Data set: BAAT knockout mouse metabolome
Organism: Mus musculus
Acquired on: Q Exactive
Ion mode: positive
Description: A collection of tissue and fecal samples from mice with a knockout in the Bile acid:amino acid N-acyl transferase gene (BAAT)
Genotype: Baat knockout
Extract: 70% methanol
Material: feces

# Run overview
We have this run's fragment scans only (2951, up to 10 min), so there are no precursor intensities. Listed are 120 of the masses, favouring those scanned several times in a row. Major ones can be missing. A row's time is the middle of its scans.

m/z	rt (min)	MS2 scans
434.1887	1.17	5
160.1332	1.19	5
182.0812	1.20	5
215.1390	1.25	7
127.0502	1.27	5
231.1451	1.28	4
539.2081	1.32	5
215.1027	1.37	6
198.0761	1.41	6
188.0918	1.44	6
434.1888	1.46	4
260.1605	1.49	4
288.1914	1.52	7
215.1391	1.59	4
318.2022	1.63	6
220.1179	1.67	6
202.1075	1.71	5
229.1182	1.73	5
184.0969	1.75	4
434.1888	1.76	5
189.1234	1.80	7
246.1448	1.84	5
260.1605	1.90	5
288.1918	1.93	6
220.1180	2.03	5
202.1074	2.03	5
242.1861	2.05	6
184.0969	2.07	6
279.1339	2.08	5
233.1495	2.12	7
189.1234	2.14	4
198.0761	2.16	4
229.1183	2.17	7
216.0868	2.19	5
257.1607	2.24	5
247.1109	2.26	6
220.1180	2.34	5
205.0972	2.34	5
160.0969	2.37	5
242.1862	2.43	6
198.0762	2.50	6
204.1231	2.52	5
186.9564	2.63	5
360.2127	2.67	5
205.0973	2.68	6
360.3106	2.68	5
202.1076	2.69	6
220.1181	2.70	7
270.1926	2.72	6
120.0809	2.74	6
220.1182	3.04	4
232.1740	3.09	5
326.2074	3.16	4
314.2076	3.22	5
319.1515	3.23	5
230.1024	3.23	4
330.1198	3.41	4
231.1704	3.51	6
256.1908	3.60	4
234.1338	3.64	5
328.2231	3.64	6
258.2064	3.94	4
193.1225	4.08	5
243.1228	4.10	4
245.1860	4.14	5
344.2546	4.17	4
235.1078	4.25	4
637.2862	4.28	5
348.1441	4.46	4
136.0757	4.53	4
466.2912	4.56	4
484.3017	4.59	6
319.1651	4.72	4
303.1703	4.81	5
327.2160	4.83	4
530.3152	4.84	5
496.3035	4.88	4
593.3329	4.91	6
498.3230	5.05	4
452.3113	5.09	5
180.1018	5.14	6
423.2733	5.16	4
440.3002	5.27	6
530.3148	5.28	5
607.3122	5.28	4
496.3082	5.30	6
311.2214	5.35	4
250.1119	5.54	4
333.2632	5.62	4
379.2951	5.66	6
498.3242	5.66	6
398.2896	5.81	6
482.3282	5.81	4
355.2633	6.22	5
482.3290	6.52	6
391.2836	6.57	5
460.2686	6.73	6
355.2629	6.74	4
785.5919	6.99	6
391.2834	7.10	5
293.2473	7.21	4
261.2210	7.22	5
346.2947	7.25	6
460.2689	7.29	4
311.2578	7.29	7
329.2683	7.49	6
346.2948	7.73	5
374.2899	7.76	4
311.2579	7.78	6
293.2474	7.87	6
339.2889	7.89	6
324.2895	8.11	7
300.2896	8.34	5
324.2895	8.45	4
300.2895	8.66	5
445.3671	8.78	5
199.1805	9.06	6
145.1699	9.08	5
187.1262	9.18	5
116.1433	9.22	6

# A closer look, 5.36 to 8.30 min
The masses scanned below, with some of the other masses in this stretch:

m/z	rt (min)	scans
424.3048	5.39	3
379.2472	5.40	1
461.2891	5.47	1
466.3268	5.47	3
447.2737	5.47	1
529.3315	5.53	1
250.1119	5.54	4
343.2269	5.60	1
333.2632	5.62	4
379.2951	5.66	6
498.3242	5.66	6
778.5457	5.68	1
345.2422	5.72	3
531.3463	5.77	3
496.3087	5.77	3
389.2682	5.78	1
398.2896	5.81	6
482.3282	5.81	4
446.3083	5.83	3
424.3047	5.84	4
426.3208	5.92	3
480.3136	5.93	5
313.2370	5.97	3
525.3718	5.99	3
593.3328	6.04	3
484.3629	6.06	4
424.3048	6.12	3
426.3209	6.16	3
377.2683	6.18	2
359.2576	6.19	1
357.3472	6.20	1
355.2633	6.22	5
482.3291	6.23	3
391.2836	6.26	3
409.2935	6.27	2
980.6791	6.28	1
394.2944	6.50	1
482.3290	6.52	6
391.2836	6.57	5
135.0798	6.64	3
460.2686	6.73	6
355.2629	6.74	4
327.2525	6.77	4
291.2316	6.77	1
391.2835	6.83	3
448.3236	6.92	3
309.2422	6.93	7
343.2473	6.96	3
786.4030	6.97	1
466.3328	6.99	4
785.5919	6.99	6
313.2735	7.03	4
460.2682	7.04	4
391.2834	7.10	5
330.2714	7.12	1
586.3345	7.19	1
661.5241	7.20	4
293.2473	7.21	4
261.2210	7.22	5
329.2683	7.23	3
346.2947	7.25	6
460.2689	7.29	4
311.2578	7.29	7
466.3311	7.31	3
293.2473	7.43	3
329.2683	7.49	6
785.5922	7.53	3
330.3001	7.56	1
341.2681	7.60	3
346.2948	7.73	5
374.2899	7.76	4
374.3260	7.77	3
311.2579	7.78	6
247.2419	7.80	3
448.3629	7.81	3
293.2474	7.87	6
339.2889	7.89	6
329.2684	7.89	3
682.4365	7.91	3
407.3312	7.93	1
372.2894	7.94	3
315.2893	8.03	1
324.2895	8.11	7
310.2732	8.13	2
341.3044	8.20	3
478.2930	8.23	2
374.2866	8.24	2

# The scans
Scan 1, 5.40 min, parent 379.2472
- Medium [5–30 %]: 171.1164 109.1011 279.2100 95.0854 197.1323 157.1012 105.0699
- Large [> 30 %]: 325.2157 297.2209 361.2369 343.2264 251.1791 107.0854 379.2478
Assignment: Likely formula C22H34O5 ([M+H]+, ion C22H35O5+). Estimated probability 0.88. Likely class: Steroids and steroid derivatives.
Possible structures for C22H34O5 [M+H]+ (probability): CC(C(=O)O)C1CCC2C3C(O)CC4CC(O)CCC4(C)C3CC(=O)C12C (4%); CC(C(=O)O)C1CCC2C3C(=O)CC4CC(O)CCC4(C)C3C(O)CC12C (4%); CC(O)C1CCC2C3=C(C(O)CC21C)C1(C)CCC(O)C(C(=O)O)C1CC3 (3%); not listed (89%)

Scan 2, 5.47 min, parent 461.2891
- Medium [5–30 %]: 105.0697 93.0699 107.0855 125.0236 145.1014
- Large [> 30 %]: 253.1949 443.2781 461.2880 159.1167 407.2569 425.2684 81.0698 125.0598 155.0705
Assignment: Ion formula C27H41O6+; adduct and structure open. Estimated probability 0.99. Likely class: Steroids and steroid derivatives.

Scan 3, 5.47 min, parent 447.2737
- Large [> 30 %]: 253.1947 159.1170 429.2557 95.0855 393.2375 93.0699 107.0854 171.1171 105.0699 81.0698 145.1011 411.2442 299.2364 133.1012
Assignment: Ion formula C26H39O6+; adduct and structure open. Estimated probability 0.98. Likely class: Steroids and steroid derivatives.

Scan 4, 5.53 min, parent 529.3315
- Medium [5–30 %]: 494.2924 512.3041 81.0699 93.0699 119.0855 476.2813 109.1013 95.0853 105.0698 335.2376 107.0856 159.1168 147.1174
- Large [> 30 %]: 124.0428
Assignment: Losses from the precursor: NH3 to 512.3041. Likely formula C27H45NO6S ([M+NH4]+, ion C27H49N2O6S+). Estimated probability 0.90. Likely class: Steroids and steroid derivatives.
Possible structures for C27H45NO6S [M+NH4]+ (probability): CC(CCC(=O)NCCS(C)(=O)=O)C1CCC2C3C(=O)C(O)C4CC(O)CCC4(C)C3CCC12C (in silico) (12%); not listed (88%)

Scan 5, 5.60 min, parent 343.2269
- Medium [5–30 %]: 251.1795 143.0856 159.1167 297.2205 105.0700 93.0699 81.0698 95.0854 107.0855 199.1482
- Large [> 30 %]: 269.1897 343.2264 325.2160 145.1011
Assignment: Ion formula C22H31O3+; adduct and structure open. Estimated probability 1.00.

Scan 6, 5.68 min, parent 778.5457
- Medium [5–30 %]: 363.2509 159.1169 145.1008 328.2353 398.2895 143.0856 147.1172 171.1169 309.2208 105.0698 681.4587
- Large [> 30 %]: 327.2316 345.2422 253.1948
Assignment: Likely formula C22H36O5 ([2M+NH4]+, ion C44H76NO10+). Estimated probability 0.92. Likely class: Steroids and steroid derivatives. This ion alone may not settle the call.

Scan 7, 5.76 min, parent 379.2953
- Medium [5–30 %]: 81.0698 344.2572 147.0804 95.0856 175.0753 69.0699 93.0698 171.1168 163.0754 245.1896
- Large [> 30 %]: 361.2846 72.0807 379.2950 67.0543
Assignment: Likely formula C22H38N2O3 ([M+H]+, ion C22H39N2O3+). Estimated probability 0.73.

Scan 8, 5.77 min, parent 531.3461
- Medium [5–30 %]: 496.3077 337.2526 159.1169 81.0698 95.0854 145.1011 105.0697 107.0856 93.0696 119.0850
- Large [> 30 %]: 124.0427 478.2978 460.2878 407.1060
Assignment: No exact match. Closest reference: Taurocholic acid, CC(CCC(=O)NCCS(=O)(=O)O)C1CCC2C3C(O)CC4CC(O)CCC4(C)C3CC(O)C12C ([M+NH4]+ 533.3255), shifted by -1.9793 (+CH2 -O). Likely C27H47NO6S, observed as [M+NH4]+. Treat the relationship as a lead only.

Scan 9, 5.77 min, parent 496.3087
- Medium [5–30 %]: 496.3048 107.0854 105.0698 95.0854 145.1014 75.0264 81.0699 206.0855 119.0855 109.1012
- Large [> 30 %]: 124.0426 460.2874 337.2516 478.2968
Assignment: Appears at about the same time as scan 8, and the two masses fit one molecule, C27H47NO6S, as [M+NH4]+ there and [M+H-H2O]+ here. That would make the ion C27H46NO5S+.

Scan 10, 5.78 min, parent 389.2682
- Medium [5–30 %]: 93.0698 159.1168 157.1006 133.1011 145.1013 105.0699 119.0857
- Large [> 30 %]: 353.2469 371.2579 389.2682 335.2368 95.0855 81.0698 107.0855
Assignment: Ion formula C24H37O4+; adduct and structure open. Estimated probability 1.00. Likely class: Steroids and steroid derivatives.

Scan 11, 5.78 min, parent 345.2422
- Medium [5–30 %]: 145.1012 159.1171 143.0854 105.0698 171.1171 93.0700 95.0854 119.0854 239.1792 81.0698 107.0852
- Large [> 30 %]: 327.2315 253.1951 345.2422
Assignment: Appears at about the same time as scan 6, and together they fit one molecule, C22H36O5, as [2M+NH4]+ there and [M+H-2H2O]+ here. So this ion is probably C22H33O3+.

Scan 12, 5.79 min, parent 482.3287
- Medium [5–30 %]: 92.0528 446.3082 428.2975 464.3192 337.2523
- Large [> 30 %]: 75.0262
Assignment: Likely formula C27H47NO4S ([M+H]+, ion C27H48NO4S+). Estimated probability 0.97. Likely class: Steroids and steroid derivatives.
Possible structures for C27H47NO4S [M+H]+ (probability): CSCCNC(=O)CCC(C)C1CCC2C3C(O)CC4CC(O)CCC4(C)C3CC(O)C12C (45%); CSCCNC(=O)CCC(C)C1CCC2C3C(O)C(O)C4CC(O)CCC4(C)C3CCC12C (14%); CSCCNC(=O)CCC(C)C1C(O)CC2C3C(O)CC4CC(O)CCC4(C)C3CCC21C (in silico) (3%); not listed (38%)

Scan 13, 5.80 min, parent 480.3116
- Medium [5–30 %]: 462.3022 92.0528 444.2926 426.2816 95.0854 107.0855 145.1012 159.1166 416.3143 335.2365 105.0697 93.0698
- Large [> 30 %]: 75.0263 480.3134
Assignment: Level 3: related to the [M+H]+ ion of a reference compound, CSCCNC1CCC2(C)C(C1)CC(O)C1C2CC(O)C2(C)C(C(C)CCC(=O)O)CCC12, with -H2 (-2.0157 Da). Formula C27H45NO4S, [M+H]+. The scaffold is a hypothesis.

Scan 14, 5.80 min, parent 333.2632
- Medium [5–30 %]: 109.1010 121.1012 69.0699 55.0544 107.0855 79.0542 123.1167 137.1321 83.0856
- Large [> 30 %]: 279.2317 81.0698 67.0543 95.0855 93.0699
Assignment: Likely formula C18H36O5 ([M+H]+, ion C18H37O5+). Estimated probability 0.99. Likely class: Fatty Acyls.
Possible structures for C18H36O5 [M+H]+ (probability): CCCCCC(O)C(O)CC(O)CCCCCCCCC(=O)O (in silico) (5%); 9,10,13-trihydroxystearic acid, CCCCCC(O)CCC(O)C(O)CCCCCCCC(=O)O (4%); 9,12,13-trihydroxyoctadecanoic acid, CCCCCC(O)C(O)CCC(O)CCCCCCCC(=O)O (in silico) (3%); not listed (88%)

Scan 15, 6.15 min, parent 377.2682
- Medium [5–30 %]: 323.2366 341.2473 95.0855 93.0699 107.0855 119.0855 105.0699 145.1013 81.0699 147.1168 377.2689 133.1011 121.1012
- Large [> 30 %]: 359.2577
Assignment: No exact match. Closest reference: aphidicolin, CC1(CO)C(O)CCC2(C)C1CCC1CC3CC12CCC3(O)CO ([M+H-H2O]+ 321.2424), shifted by +56.0262 (+C3H4O). That gives C23H37O4+. The formula is firmer than the structure.

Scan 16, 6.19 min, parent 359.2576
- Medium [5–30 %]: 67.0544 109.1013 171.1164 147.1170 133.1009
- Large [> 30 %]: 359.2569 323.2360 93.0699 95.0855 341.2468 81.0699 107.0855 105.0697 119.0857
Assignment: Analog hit: Deoxycholic acid | CC(CCC(=O)O)C1CCC2C3CCC4CC(O)CCC4(C)C3CC(O)C12C | [M+H-H2O]+ | delta -16.0313 | -CH4. That gives C23H35O3+. The formula is firmer than the structure.

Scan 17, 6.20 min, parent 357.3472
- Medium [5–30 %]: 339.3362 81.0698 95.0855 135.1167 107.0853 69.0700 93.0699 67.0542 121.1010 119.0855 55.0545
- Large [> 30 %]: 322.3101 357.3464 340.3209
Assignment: Likely formula C21H44N2O2 ([M+H]+, ion C21H45N2O2+). Estimated probability 0.98.
Possible structures for C21H44N2O2 [M+H]+ (probability): N-(3-aminopropyl)-12-hydroxyoctadecanamide, CCCCCCC(O)CCCCCCCCCCC(=O)NCCCN (45%); CCCCCCCCC(O)CCCCCCCCC(=O)NCCCN (in silico) (4%); not listed (51%)

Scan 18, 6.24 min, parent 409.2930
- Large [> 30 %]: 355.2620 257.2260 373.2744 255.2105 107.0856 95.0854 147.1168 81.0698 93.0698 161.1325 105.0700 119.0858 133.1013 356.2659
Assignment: Likely formula C24H40O5 ([M+H]+, ion C24H41O5+). Estimated probability 0.91. Likely class: Steroids and steroid derivatives.

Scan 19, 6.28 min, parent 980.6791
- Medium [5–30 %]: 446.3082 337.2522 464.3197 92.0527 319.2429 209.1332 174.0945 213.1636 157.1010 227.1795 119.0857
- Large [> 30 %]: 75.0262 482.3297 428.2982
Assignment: Likely formula C27H47NO4S ([2M+NH4]+, ion C54H98N3O8S2+). This ion alone may not settle the call. Estimated probability 0.92.

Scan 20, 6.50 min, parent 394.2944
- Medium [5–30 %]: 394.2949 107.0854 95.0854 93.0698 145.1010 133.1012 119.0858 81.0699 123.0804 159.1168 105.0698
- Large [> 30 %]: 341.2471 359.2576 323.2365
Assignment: Level 3: related to the [M+NH4]+ ion of 12-Ketolithocholic acid, CC(CCC(=O)O)C1CCC2C3CCC4CC(O)CCC4(C)C3CC(=O)C12C, with -CH2 (-14.0157 Da). So [M+NH4]+ of C23H36O4. The link is tentative.

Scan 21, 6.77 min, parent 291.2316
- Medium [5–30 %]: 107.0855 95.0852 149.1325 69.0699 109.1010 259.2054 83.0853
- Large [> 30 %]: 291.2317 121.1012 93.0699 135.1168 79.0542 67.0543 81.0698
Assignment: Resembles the [M+H-H2O]+ spectrum of FA 18:3;O (m/z 277.2162); the precursor differs by +CH2. That gives C19H31O2+. Suggests one more CH2 (methylated form or homolog). Treat the relationship as a lead only.

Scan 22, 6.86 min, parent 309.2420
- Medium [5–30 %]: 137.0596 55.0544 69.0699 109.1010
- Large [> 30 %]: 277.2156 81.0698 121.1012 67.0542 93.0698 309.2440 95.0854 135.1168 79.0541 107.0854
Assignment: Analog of FA 18:3;O; mass difference +14.0157, +CH2. Likely C19H32O3, observed as [M+H]+. The link is tentative.

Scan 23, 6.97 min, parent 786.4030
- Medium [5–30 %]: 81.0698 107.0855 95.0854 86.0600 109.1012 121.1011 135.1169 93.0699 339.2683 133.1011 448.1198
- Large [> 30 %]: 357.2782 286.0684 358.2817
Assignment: Tentative composition C38H56N7O11+. This spectrum alone may not be enough to confirm it. Estimated probability 0.53.

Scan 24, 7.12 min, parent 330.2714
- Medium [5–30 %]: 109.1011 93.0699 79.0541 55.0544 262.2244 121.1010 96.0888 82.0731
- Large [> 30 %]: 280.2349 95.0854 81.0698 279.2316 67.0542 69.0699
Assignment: Fragments with one fitting formula: 109.1011 C8H13+, 95.0854 C7H11+, 81.0698 C6H9+, 69.0699 C5H9+, 67.0542 C5H7+.

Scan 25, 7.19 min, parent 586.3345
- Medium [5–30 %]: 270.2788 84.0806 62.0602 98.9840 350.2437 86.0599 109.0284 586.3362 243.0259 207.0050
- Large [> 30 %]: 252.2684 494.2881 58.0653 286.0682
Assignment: Fragments with one fitting formula: 109.0284 C6H5O2+, 86.0599 C4H8NO+, 84.0806 C5H10N+, 62.0602 C2H8NO+, 58.0653 C3H8N+. Ranked ion formulas (unconfirmed): C31H49NNaO8+, score 0.12.

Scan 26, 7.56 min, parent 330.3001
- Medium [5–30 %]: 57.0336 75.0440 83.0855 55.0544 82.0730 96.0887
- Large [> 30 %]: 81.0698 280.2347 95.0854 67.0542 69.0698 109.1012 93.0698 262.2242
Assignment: Tentative composition C19H40NO3+. Estimated probability 0.84.

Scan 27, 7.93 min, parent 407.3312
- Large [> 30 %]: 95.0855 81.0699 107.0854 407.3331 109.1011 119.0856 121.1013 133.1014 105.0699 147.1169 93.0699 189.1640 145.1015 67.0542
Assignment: Fragments with one fitting formula: 119.0856 C9H11+, 109.1011 C8H13+, 107.0854 C8H11+, 95.0855 C7H11+, 81.0699 C6H9+. Ranked ion formulas (unconfirmed): C29H43O+, score 0.89.

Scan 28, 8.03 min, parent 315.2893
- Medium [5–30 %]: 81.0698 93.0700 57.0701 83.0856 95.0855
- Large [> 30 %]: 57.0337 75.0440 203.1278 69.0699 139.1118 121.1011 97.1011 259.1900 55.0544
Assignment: Likely formula C19H38O3 ([M+H]+, ion C19H39O3+). Estimated probability 0.85.

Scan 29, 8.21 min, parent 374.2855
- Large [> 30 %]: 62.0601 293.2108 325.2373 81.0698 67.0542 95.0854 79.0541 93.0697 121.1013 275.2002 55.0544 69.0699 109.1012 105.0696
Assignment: Fragments with one fitting formula: 95.0854 C7H11+, 81.0698 C6H9+, 79.0541 C6H7+, 67.0542 C5H7+, 62.0601 C2H8NO+.

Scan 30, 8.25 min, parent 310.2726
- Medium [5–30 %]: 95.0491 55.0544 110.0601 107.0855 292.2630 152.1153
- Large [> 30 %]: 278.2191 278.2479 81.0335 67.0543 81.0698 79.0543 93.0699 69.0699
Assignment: Losses from the precursor: H2O to 292.2630. Tentative composition C19H36NO2+. This scan alone may not settle the call. Estimated probability 0.63.

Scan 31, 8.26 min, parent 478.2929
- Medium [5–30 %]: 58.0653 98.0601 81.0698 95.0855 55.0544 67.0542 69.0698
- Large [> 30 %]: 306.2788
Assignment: Likely GP-NAE 18:2, CCCCCC=CCC=CCCCCCCCC(=O)NCCOP(=O)(O)OCC(O)CO or a close isomer (C23H44NO7P, [M+H]+). Estimated probability 0.73. Likely class: Glycerophospholipids.

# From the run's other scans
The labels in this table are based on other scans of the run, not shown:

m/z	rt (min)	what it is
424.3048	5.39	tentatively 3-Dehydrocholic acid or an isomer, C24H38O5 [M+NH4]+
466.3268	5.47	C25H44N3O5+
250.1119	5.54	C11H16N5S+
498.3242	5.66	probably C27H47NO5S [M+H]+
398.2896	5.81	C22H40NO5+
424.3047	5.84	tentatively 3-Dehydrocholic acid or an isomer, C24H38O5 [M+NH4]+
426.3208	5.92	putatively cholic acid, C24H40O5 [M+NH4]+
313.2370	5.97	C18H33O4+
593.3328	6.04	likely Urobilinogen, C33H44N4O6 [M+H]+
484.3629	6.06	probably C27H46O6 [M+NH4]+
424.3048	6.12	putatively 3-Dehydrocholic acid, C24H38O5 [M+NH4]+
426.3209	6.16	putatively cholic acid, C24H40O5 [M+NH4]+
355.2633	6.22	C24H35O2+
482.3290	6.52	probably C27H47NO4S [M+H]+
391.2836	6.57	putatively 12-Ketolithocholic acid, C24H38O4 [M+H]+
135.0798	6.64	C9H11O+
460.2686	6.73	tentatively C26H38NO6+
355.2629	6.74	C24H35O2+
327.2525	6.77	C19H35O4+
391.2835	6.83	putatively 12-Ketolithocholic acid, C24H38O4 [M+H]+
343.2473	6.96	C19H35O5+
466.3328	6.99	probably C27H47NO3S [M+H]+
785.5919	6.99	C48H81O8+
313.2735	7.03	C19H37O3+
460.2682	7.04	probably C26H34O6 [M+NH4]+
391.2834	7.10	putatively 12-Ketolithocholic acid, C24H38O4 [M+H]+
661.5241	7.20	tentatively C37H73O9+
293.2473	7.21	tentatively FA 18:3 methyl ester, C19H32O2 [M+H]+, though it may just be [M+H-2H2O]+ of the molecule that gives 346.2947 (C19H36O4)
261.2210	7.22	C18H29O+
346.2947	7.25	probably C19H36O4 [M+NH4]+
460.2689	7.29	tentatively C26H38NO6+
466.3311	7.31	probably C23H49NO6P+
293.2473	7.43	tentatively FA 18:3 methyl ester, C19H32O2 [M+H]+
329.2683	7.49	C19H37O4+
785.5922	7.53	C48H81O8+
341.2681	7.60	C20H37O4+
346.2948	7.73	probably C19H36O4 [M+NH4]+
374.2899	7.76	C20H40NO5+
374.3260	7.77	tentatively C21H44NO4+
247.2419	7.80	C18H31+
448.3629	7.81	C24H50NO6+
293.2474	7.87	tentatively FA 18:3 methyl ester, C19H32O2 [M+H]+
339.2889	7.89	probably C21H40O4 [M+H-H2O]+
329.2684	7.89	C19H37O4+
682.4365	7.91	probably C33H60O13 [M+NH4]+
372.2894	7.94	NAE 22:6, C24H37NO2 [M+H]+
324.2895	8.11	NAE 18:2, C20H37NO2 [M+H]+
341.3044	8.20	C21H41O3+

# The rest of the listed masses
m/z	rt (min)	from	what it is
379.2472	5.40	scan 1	probably C22H34O5 [M+H]+
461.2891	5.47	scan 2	C27H41O6+
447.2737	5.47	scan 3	C26H39O6+
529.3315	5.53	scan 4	probably C27H45NO6S [M+NH4]+
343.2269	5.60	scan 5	C22H31O3+
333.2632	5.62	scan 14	probably C18H36O5 [M+H]+
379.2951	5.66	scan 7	probably C22H38N2O3 [M+H]+
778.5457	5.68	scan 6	probably C22H36O5 [2M+NH4]+
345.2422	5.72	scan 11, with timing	probably [M+H-2H2O]+ of the molecule that gives 778.5457 (C22H36O5)
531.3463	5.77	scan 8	probably C27H47NO6S [M+NH4]+
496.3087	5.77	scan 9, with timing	probably [M+H-H2O]+ of the molecule that gives 531.3463 (C27H47NO6S)
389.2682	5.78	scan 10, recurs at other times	C24H37O4+ (perhaps background, or a peak's tail)
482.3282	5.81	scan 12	probably C27H47NO4S [M+H]+
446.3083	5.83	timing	probably [M+H-2H2O]+ of the molecule that gives 482.3282 (C27H47NO4S)
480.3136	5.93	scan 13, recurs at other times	probably C27H45NO4S [M+H]+ (perhaps background, or a peak's tail)
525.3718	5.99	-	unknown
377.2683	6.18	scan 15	C23H37O4+
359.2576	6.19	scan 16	C23H35O3+
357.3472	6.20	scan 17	probably C21H44N2O2 [M+H]+
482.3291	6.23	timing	probably [M+H]+ of the molecule that gives 980.6791 (C27H47NO4S)
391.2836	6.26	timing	probably [M+H-H2O]+ of the molecule that gives 409.2935 (C24H40O5)
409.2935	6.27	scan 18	probably C24H40O5 [M+H]+
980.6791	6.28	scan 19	probably C27H47NO4S [2M+NH4]+
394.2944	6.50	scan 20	probably C23H36O4 [M+NH4]+
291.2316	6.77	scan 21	C19H31O2+
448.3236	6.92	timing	probably [M+H-H2O]+ of the molecule that gives 466.3328 (C27H47NO3S)
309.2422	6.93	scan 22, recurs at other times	probably C19H32O3 [M+H]+ (perhaps background, or a peak's tail)
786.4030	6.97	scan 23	tentatively C38H56N7O11+
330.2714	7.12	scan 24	unknown
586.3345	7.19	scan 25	unknown
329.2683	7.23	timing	probably [M+H]+ of the molecule that gives 346.2947 (C19H36O4)
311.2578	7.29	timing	probably [M+H-H2O]+ of the molecule that gives 346.2947 (C19H36O4)
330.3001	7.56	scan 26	tentatively C19H40NO3+
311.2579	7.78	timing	probably [M+H-H2O]+ of the molecule that gives 346.2948 (C19H36O4)
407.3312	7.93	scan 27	unknown
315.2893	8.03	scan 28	probably C19H38O3 [M+H]+
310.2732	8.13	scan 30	tentatively C19H36NO2+
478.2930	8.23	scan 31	likely GP-NAE 18:2 or an isomer, C23H44NO7P [M+H]+
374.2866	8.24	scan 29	unknown

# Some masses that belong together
- At 5.68 min, 2 masses probably come from one molecule, C22H36O5: 778.5457 [2M+NH4]+ and 345.2422 [M+H-2H2O]+.
- At 5.77 min, 2 masses probably come from one molecule, C27H47NO6S: 531.3463 [M+NH4]+ and 496.3087 [M+H-H2O]+.
- At 5.81 min, 2 masses probably come from one molecule, C27H47NO4S: 482.3282 [M+H]+ and 446.3083 [M+H-2H2O]+.
- At 6.27 min, 2 masses probably come from one molecule, C24H40O5: 409.2935 [M+H]+ and 391.2836 [M+H-H2O]+.
- At 6.28 min, 2 masses probably come from one molecule, C27H47NO4S: 980.6791 [2M+NH4]+ and 482.3291 [M+H]+.
- At 6.99 min, 2 masses probably come from one molecule, C27H47NO3S: 466.3328 [M+H]+ and 448.3236 [M+H-H2O]+.
- At 7.25 min, 3 masses probably come from one molecule, C19H36O4: 346.2947 [M+NH4]+, 329.2683 [M+H]+ and 311.2578 [M+H-H2O]+.
- At 7.73 min, 2 masses probably come from one molecule, C19H36O4: 346.2948 [M+NH4]+ and 311.2579 [M+H-H2O]+.